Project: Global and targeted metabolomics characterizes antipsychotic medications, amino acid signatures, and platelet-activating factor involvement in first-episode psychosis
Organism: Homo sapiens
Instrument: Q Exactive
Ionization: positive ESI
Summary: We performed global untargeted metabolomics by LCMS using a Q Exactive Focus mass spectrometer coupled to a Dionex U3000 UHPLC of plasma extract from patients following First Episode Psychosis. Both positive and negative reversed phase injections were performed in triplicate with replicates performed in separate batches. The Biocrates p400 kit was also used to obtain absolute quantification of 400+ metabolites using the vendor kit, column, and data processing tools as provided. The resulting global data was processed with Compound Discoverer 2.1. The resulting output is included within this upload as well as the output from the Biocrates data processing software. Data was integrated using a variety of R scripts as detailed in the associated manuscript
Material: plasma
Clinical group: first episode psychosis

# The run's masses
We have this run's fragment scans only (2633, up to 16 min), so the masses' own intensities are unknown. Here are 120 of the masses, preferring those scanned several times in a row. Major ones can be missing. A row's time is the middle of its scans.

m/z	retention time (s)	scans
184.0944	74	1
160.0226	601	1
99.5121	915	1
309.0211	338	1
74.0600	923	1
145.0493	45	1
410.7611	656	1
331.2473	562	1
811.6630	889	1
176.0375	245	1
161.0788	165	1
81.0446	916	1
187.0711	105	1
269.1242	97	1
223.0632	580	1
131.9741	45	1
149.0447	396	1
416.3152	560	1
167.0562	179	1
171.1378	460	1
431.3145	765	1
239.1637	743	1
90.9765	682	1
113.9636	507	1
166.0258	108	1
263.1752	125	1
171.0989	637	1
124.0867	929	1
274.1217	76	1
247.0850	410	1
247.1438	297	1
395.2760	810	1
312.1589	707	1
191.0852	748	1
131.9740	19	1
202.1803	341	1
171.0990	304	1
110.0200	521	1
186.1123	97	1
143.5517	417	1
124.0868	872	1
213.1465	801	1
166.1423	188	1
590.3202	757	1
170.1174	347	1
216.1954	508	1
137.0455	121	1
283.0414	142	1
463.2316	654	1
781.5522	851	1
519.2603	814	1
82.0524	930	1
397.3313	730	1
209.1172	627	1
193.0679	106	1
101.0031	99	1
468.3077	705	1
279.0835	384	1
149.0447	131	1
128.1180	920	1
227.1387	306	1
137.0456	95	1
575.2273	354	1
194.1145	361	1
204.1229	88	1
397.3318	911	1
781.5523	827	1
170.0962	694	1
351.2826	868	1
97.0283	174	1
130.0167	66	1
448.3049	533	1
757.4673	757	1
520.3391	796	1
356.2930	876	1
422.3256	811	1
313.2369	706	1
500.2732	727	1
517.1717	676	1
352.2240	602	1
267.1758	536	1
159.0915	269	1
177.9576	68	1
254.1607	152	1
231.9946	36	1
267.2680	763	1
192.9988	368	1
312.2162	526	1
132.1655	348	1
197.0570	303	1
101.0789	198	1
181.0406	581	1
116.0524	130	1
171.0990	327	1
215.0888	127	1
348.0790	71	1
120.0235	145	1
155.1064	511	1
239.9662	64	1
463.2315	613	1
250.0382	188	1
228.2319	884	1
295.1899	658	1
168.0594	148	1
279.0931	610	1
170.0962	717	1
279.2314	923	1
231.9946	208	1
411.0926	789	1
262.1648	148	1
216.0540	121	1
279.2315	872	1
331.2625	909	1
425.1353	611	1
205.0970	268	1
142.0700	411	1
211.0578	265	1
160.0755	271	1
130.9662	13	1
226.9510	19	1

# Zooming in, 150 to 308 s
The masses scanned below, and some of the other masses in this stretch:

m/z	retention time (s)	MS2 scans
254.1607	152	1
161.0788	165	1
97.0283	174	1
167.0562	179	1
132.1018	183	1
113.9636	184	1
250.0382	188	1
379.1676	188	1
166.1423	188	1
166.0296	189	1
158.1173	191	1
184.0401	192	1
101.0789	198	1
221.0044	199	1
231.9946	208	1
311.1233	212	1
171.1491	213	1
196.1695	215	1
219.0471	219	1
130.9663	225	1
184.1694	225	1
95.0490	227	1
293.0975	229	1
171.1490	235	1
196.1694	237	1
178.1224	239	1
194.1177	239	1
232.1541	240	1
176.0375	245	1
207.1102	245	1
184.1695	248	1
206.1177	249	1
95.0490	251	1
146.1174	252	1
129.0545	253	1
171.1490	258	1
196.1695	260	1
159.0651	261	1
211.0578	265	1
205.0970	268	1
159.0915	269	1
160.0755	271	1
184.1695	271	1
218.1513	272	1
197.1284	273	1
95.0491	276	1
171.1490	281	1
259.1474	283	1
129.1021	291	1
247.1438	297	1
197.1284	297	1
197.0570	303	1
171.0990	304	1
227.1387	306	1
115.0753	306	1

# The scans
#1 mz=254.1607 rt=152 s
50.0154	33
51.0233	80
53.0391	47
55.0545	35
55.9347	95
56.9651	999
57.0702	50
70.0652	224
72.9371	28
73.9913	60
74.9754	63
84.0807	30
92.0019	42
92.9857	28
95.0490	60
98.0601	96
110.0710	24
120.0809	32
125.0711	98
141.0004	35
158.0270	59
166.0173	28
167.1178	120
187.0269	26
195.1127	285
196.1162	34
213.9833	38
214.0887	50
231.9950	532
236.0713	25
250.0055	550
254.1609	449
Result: Small ions: 167.1178 C9H15N2O+, 125.0711 C6H9N2O+, 57.0702 C4H9+, 51.0233 C4H3+. No formula scored well. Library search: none.

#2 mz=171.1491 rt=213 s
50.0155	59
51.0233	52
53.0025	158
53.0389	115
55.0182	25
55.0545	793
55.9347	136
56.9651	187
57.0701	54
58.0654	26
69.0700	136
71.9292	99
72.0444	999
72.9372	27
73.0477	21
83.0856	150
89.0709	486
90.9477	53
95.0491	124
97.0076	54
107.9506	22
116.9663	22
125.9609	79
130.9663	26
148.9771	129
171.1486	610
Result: Ion C9H19N2O+, likely [M+H]+ of C9H18N2O; structure open. (p = 0.95).
Chance of each structure for C9H18N2O [M+H]+: 3-Cyclohexyl-1,1-dimethylurea, CN(C)C(=O)NC1CCCCC1 (31%) | N,N,4,4,6-pentamethyl-5,6-dihydro-1,3-oxazin-2-amine, CC1CC(C)(C)N=C(N(C)C)O1 (3%) | something else (66%)
Fragment ions: m/z 51.0233 C4H3+ | m/z 53.0025 C3HO+ | m/z 53.0389 C4H5+ | m/z 55.0545 C4H7+ | m/z 57.0701 C4H9+ | m/z 69.0700 C5H9+ | m/z 72.0444 C3H6NO+ (C6H13N lost) | m/z 83.0856 C6H11+ (C3H8N2O lost) | m/z 89.0709 C3H9N2O+ (C6H10 lost) | m/z 171.1486 C9H19N2O+ (precursor)

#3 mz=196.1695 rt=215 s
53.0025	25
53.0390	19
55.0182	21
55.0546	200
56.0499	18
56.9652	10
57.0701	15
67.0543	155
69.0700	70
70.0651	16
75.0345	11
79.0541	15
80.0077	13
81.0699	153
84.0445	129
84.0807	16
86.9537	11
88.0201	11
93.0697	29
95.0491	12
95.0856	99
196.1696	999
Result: Ion C12H22NO+, likely [M+H]+ of C12H21NO; structure open. (p = 0.74).
Chance of each structure for C12H21NO [M+H]+: 5-[(E)-oct-1-enyl]pyrrolidin-2-one, CCCCCCC=CC1CCC(=O)N1 (16%) | something else (84%)
Fragment ions: m/z 53.0025 C3HO+ | m/z 53.0390 C4H5+ | m/z 55.0182 C3H3O+ | m/z 55.0546 C4H7+ | m/z 56.0499 C3H6N+ | m/z 57.0701 C4H9+ | m/z 67.0543 C5H7+ | m/z 69.0700 C5H9+ | m/z 70.0651 C4H8N+ | m/z 79.0541 C6H7+ | m/z 81.0699 C6H9+ | m/z 84.0445 C4H6NO+ | m/z 84.0807 C5H10N+ | m/z 93.0697 C7H9+ | m/z 95.0491 C6H7O+ | m/z 95.0856 C7H11+ | m/z 196.1696 C12H22NO+ (precursor)

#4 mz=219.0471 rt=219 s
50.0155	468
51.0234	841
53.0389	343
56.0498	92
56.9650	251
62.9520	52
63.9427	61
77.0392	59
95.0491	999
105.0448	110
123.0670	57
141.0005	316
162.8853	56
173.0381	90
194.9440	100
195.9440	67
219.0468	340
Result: Diphenylsulfone, O=S(=O)(c1ccccc1)c1ccccc1; C12H10O2S, [M+H]+. No standard was run. (p = 0.93). Likely class: Benzene and substituted derivatives.
Chance of each structure for C12H10O2S [M+H]+: Diphenylsulfone, O=S(=O)(c1ccccc1)c1ccccc1 (93%) | something else (7%)
Fragment ions: m/z 50.0155 C4H2+• | m/z 51.0234 C4H3+ | m/z 53.0389 C4H5+ | m/z 77.0392 C6H5+ phenyl | m/z 95.0491 C6H7O+ | m/z 141.0005 C6H5O2S+ from *S(=O)(=O)c1ccccc1 | m/z 219.0468 C12H11O2S+ (precursor)

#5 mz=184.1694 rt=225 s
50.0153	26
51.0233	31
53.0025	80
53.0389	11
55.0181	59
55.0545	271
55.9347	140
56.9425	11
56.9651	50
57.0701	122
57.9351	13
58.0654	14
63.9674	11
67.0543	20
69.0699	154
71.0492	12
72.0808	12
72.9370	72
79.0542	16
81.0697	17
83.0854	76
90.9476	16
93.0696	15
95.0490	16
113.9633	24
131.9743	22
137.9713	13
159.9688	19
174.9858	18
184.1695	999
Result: Ion formula C11H22NO+; adduct and structure open. (p = 0.98).
Fragment ions: m/z 51.0233 C4H3+ | m/z 53.0025 C3HO+ | m/z 55.0181 C3H3O+ | m/z 55.0545 C4H7+ | m/z 57.0701 C4H9+ | m/z 58.0654 C3H8N+ | m/z 67.0543 C5H7+ | m/z 69.0699 C5H9+ | m/z 71.0492 C4H7O+ | m/z 72.0808 C4H10N+ | m/z 79.0542 C6H7+ | m/z 81.0697 C6H9+ | m/z 83.0854 C6H11+ | m/z 93.0696 C7H9+ | m/z 95.0490 C6H7O+ | m/z 184.1695 C11H22NO+ (precursor)

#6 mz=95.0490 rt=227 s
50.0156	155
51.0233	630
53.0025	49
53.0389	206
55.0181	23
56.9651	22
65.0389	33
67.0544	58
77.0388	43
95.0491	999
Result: Ion formula C6H7O+; adduct and structure open. (p = 1.00). Likely class: Phenols. Possibly formed in the source.
Fragment ions: m/z 50.0156 C4H2+• | m/z 51.0233 C4H3+ (C2H4O lost) | m/z 53.0025 C3HO+ (C3H6 lost) | m/z 53.0389 C4H5+ (C2H2O lost) | m/z 65.0389 C5H5+ (CH2O lost) | m/z 67.0544 C5H7+ (CO lost) | m/z 77.0388 C6H5+ (H2O lost) | m/z 95.0491 C6H7O+ (precursor)

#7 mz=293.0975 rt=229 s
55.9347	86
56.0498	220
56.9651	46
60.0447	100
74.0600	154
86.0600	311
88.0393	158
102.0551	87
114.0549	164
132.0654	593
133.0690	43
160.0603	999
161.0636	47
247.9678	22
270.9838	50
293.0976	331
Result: Level 2: EDTA | C10H16N2O8 | [M+H]+ | O=C(O)CN(CCN(CC(=O)O)CC(=O)O)CC(=O)O. Belongs to Carboxylic acids and derivatives.
Fragment ions: m/z 56.0498 C3H6N+ | m/z 60.0447 C2H6NO+ | m/z 74.0600 C3H8NO+ | m/z 86.0600 C4H8NO+ | m/z 88.0393 C3H6NO2+ | m/z 102.0551 C4H8NO2+ | m/z 114.0549 C5H8NO2+ | m/z 132.0654 C5H10NO3+ | m/z 160.0603 C6H10NO4+ from *CCN(CC(=O)O)CC(=O)O | m/z 293.0976 C10H17N2O8+ (precursor)

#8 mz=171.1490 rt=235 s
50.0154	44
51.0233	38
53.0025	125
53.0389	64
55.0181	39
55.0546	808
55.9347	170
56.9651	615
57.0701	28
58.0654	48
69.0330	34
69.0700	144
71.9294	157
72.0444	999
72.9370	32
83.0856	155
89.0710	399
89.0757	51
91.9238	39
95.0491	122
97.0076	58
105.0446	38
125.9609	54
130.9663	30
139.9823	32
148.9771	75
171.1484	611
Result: Ion C9H19N2O+, likely [M+H]+ of C9H18N2O; structure open. (p = 0.94).
Chance of each structure for C9H18N2O [M+H]+: 3-Cyclohexyl-1,1-dimethylurea, CN(C)C(=O)NC1CCCCC1 (30%) | N,N,4,4,6-pentamethyl-5,6-dihydro-1,3-oxazin-2-amine, CC1CC(C)(C)N=C(N(C)C)O1 (3%) | something else (67%)
Fragment ions: m/z 53.0025 C3HO+ | m/z 53.0389 C4H5+ | m/z 55.0546 C4H7+ | m/z 58.0654 C3H8N+ | m/z 69.0700 C5H9+ | m/z 72.0444 C3H6NO+ (C6H13N lost) | m/z 83.0856 C6H11+ (C3H8N2O lost) | m/z 89.0710 C3H9N2O+ (C6H10 lost) | m/z 171.1484 C9H19N2O+ (precursor)

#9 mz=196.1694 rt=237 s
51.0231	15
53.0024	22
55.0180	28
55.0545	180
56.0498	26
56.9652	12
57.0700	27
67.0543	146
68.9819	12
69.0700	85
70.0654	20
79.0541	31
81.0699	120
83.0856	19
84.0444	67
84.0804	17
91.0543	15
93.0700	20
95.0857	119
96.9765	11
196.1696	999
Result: Ion C12H22NO+, likely [M+H]+ of C12H21NO; structure open. (p = 0.75).
Chance of each structure for C12H21NO [M+H]+: 5-[(E)-oct-1-enyl]pyrrolidin-2-one, CCCCCCC=CC1CCC(=O)N1 (17%) | something else (83%)
Fragment ions: m/z 51.0231 C4H3+ | m/z 53.0024 C3HO+ | m/z 55.0180 C3H3O+ | m/z 55.0545 C4H7+ | m/z 56.0498 C3H6N+ | m/z 57.0700 C4H9+ | m/z 67.0543 C5H7+ | m/z 69.0700 C5H9+ | m/z 70.0654 C4H8N+ | m/z 79.0541 C6H7+ | m/z 81.0699 C6H9+ | m/z 83.0856 C6H11+ | m/z 84.0444 C4H6NO+ | m/z 84.0804 C5H10N+ | m/z 91.0543 C7H7+ | m/z 93.0700 C7H9+ | m/z 95.0857 C7H11+ | m/z 196.1696 C12H22NO+ (precursor)

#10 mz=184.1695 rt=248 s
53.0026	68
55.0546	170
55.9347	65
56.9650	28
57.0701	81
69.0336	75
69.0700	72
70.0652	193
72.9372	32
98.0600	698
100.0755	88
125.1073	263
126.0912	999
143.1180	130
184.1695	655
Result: Ion C11H22NO+, likely [M+H]+ of C11H21NO; structure open. (p = 0.83).
Fragment ions: m/z 53.0026 C3HO+ | m/z 55.0546 C4H7+ | m/z 57.0701 C4H9+ | m/z 69.0336 C4H5O+ | m/z 69.0700 C5H9+ | m/z 70.0652 C4H8N+ | m/z 98.0600 C5H8NO+ (C6H14 lost) | m/z 100.0755 C5H10NO+ (C6H12 lost) | m/z 126.0912 C7H12NO+ (C4H10 lost) | m/z 184.1695 C11H22NO+ (precursor)

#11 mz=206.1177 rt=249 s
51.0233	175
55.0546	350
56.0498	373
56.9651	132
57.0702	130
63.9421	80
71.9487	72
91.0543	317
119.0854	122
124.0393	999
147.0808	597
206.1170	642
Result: Ion formula C12H16NO2+; adduct and structure open. (p = 0.94).
Fragment ions: m/z 51.0233 C4H3+ | m/z 55.0546 C4H7+ | m/z 56.0498 C3H6N+ | m/z 57.0702 C4H9+ | m/z 91.0543 C7H7+ | m/z 119.0854 C9H11+ (C3H5NO2 lost) | m/z 124.0393 C6H6NO2+ (C6H10 lost) | m/z 147.0808 C10H11O+ (C2H5NO lost) | m/z 206.1170 C12H16NO2+ (precursor)

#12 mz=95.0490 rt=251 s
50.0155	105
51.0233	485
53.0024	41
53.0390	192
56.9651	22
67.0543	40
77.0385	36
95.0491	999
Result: Ion formula C6H7O+; adduct and structure open. (p = 1.00). Likely class: Phenols.
Fragment ions: m/z 50.0155 C4H2+• | m/z 51.0233 C4H3+ (C2H4O lost) | m/z 53.0024 C3HO+ (C3H6 lost) | m/z 53.0390 C4H5+ (C2H2O lost) | m/z 67.0543 C5H7+ (CO lost) | m/z 77.0385 C6H5+ (H2O lost) | m/z 95.0491 C6H7O+ (precursor)

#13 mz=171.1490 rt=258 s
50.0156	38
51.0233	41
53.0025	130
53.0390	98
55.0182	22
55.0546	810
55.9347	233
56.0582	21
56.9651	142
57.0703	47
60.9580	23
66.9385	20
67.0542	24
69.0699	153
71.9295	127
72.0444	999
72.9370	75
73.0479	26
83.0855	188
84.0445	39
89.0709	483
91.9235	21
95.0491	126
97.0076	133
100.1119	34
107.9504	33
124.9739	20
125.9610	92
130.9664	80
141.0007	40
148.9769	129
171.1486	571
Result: Ion C9H19N2O+, likely [M+H]+ of C9H18N2O; structure open. (p = 0.95).
Chance of each structure for C9H18N2O [M+H]+: 3-Cyclohexyl-1,1-dimethylurea, CN(C)C(=O)NC1CCCCC1 (31%) | N,N,4,4,6-pentamethyl-5,6-dihydro-1,3-oxazin-2-amine, CC1CC(C)(C)N=C(N(C)C)O1 (3%) | something else (66%)
Fragment ions: m/z 51.0233 C4H3+ | m/z 53.0025 C3HO+ | m/z 53.0390 C4H5+ | m/z 55.0546 C4H7+ | m/z 57.0703 C4H9+ | m/z 69.0699 C5H9+ | m/z 72.0444 C3H6NO+ (C6H13N lost) | m/z 83.0855 C6H11+ (C3H8N2O lost) | m/z 89.0709 C3H9N2O+ (C6H10 lost) | m/z 171.1486 C9H19N2O+ (precursor)

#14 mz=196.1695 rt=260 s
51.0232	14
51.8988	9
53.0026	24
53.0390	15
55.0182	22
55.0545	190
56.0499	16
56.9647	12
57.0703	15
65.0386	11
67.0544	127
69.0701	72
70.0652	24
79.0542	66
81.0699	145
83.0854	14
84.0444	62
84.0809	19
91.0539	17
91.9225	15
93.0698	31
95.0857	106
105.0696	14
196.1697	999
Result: Ion C12H22NO+, likely [M+H]+ of C12H21NO; structure open. (p = 0.75).
Chance of each structure for C12H21NO [M+H]+: 5-[(E)-oct-1-enyl]pyrrolidin-2-one, CCCCCCC=CC1CCC(=O)N1 (16%) | something else (84%)
Fragment ions: m/z 51.0232 C4H3+ | m/z 53.0026 C3HO+ | m/z 53.0390 C4H5+ | m/z 55.0182 C3H3O+ | m/z 55.0545 C4H7+ | m/z 56.0499 C3H6N+ | m/z 57.0703 C4H9+ | m/z 65.0386 C5H5+ | m/z 67.0544 C5H7+ | m/z 69.0701 C5H9+ | m/z 70.0652 C4H8N+ | m/z 79.0542 C6H7+ | m/z 81.0699 C6H9+ | m/z 83.0854 C6H11+ | m/z 84.0444 C4H6NO+ | m/z 84.0809 C5H10N+ | m/z 91.0539 C7H7+ | m/z 93.0698 C7H9+ | m/z 95.0857 C7H11+ | m/z 105.0696 C8H9+ | m/z 196.1697 C12H22NO+ (precursor)

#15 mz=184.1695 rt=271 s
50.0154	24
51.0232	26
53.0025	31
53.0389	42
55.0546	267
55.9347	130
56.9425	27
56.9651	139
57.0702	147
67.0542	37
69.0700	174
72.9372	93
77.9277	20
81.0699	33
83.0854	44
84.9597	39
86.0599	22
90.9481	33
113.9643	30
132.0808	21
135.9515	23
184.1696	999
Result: Ion formula C11H22NO+; adduct and structure open. (p = 0.98).
Fragment ions: m/z 51.0232 C4H3+ | m/z 53.0025 C3HO+ | m/z 53.0389 C4H5+ | m/z 55.0546 C4H7+ | m/z 57.0702 C4H9+ | m/z 67.0542 C5H7+ | m/z 69.0700 C5H9+ | m/z 81.0699 C6H9+ | m/z 83.0854 C6H11+ | m/z 86.0599 C4H8NO+ (C7H14 lost) | m/z 184.1696 C11H22NO+ (precursor)

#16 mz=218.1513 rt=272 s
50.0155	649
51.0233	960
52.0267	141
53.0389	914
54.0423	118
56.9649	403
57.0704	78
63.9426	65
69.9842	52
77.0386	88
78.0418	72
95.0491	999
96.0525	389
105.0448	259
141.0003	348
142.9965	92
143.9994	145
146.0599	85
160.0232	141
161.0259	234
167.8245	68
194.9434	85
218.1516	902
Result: Ion formula C12H21NNaO+; adduct and structure open. Another ion of the same compound would help confirm this. (p = 0.95).
Fragment ions: m/z 50.0155 C4H2+• | m/z 51.0233 C4H3+ | m/z 53.0389 C4H5+ | m/z 57.0704 C4H9+ | m/z 77.0386 C6H5+ | m/z 95.0491 C6H7O+ | m/z 218.1516 C12H21NNaO+ (precursor)

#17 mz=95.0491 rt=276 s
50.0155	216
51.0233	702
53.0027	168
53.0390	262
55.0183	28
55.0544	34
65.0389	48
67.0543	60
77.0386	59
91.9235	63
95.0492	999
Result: Ion formula C6H7O+; adduct and structure open. (p = 1.00). Likely class: Phenols.
Fragment ions: m/z 50.0155 C4H2+• | m/z 51.0233 C4H3+ (C2H4O lost) | m/z 53.0027 C3HO+ (C3H6 lost) | m/z 53.0390 C4H5+ (C2H2O lost) | m/z 55.0183 C3H3O+ (C3H4 lost) | m/z 65.0389 C5H5+ (CH2O lost) | m/z 67.0543 C5H7+ (CO lost) | m/z 77.0386 C6H5+ (H2O lost) | m/z 95.0492 C6H7O+ (precursor)

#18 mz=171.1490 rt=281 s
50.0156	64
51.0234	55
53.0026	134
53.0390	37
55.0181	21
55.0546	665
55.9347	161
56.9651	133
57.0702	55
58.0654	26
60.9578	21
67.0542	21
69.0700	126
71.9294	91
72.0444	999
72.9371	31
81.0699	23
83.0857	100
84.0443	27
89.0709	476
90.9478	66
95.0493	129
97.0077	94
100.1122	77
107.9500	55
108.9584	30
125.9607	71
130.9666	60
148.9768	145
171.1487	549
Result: Ion C9H19N2O+, likely [M+H]+ of C9H18N2O; structure open. (p = 0.95).
Chance of each structure for C9H18N2O [M+H]+: 3-Cyclohexyl-1,1-dimethylurea, CN(C)C(=O)NC1CCCCC1 (31%) | N,N,4,4,6-pentamethyl-5,6-dihydro-1,3-oxazin-2-amine, CC1CC(C)(C)N=C(N(C)C)O1 (3%) | something else (66%)
Fragment ions: m/z 51.0234 C4H3+ | m/z 53.0026 C3HO+ | m/z 55.0546 C4H7+ | m/z 57.0702 C4H9+ | m/z 69.0700 C5H9+ | m/z 72.0444 C3H6NO+ (C6H13N lost) | m/z 83.0857 C6H11+ (C3H8N2O lost) | m/z 89.0709 C3H9N2O+ (C6H10 lost) | m/z 100.1122 C6H14N+ (C3H5NO lost) | m/z 171.1487 C9H19N2O+ (precursor)

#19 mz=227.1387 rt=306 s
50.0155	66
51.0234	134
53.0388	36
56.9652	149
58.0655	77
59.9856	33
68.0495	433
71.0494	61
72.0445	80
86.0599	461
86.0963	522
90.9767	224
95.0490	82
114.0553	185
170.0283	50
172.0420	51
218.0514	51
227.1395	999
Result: [M+H]+ of C11H18N2O3; a weak lead is cyclo(L-Leu-L-4-Hyp), CC(C)CC1NC(=O)C2CC(O)CN2C1=O or something close to it. (p = 0.61). Likely class: Carboxylic acids and derivatives.
Chance of each structure for C11H18N2O3 [M+H]+: cyclo(L-Leu-L-4-Hyp), CC(C)CC1NC(=O)C2CC(O)CN2C1=O (26%) | CC(C)CC1NC(=O)C2C(O)CCN2C1=O (20%) | CCC(C)C1NC(=O)C2CC(O)CN2C1=O (5%) | CC(C)CC1N=C(O)C2CCC(O)N2C1=O (4%) | CCC(C)C1NC(=O)C2C(O)CCN2C1=O (4%) | something else (41%)
Fragment ions: m/z 50.0155 C4H2+• | m/z 51.0234 C4H3+ | m/z 53.0388 C4H5+ | m/z 58.0655 C3H8N+ | m/z 68.0495 C4H6N+ | m/z 71.0494 C4H7O+ | m/z 72.0445 C3H6NO+ | m/z 86.0599 C4H8NO+ | m/z 86.0963 C5H12N+ | m/z 95.0490 C6H7O+ | m/z 114.0553 C5H8NO2+ | m/z 227.1395 C11H19N2O3+ (precursor)

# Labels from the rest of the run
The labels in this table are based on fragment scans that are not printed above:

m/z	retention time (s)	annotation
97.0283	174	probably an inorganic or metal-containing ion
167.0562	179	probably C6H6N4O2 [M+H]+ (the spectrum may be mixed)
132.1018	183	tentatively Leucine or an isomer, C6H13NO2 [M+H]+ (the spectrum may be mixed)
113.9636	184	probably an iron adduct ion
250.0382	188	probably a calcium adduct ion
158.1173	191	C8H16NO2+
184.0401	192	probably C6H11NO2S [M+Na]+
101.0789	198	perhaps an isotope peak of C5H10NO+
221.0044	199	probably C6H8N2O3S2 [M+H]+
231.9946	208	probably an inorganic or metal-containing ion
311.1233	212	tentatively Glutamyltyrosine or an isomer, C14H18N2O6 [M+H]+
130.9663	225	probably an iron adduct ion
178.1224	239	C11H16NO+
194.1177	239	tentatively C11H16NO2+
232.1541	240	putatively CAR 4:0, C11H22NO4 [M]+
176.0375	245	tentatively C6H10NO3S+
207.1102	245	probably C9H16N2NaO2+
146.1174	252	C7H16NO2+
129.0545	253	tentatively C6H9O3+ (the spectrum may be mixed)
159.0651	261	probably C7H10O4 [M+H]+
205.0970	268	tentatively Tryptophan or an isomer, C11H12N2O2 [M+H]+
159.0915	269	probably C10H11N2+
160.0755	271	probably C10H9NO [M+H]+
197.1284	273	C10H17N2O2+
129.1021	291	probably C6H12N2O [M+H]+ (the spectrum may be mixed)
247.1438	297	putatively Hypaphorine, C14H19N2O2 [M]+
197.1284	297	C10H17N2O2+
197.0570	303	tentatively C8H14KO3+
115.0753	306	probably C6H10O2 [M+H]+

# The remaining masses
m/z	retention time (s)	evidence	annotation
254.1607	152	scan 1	unlabelled
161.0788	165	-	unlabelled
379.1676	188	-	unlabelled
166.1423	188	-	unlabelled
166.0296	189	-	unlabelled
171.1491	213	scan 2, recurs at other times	probably C9H18N2O [M+H]+ (perhaps background, or a peak's tail)
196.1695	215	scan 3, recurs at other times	probably C12H21NO [M+H]+ (perhaps background, or a peak's tail)
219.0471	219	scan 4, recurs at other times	Diphenylsulfone, C12H10O2S [M+H]+, usually a lab contaminant (perhaps background, or a peak's tail)
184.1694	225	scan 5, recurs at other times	C11H22NO+ (perhaps background, or a peak's tail)
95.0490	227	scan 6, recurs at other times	C6H7O+ (perhaps background, or a peak's tail)
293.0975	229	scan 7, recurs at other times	putatively EDTA, C10H16N2O8 [M+H]+, usually a lab contaminant (perhaps background, or a peak's tail)
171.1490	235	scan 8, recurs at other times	probably C9H18N2O [M+H]+ (perhaps background, or a peak's tail)
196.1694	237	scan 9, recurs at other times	probably C12H21NO [M+H]+ (perhaps background, or a peak's tail)
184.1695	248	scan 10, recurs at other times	probably C11H21NO [M+H]+ (perhaps background, or a peak's tail)
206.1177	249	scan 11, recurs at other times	C12H16NO2+ (perhaps background, or a peak's tail)
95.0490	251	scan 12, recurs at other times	C6H7O+ (perhaps background, or a peak's tail)
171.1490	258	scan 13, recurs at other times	probably C9H18N2O [M+H]+ (perhaps background, or a peak's tail)
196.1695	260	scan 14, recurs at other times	probably C12H21NO [M+H]+ (perhaps background, or a peak's tail)
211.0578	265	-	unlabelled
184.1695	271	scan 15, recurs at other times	C11H22NO+ (perhaps background, or a peak's tail)
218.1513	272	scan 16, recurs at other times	probably C12H21NNaO+ (perhaps background, or a peak's tail)
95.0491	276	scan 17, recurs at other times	C6H7O+ (perhaps background, or a peak's tail)
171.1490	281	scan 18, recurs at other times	probably C9H18N2O [M+H]+ (perhaps background, or a peak's tail)
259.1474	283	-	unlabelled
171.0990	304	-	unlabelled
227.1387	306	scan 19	tentatively cyclo(L-Leu-L-4-Hyp) or an isomer, C11H18N2O3 [M+H]+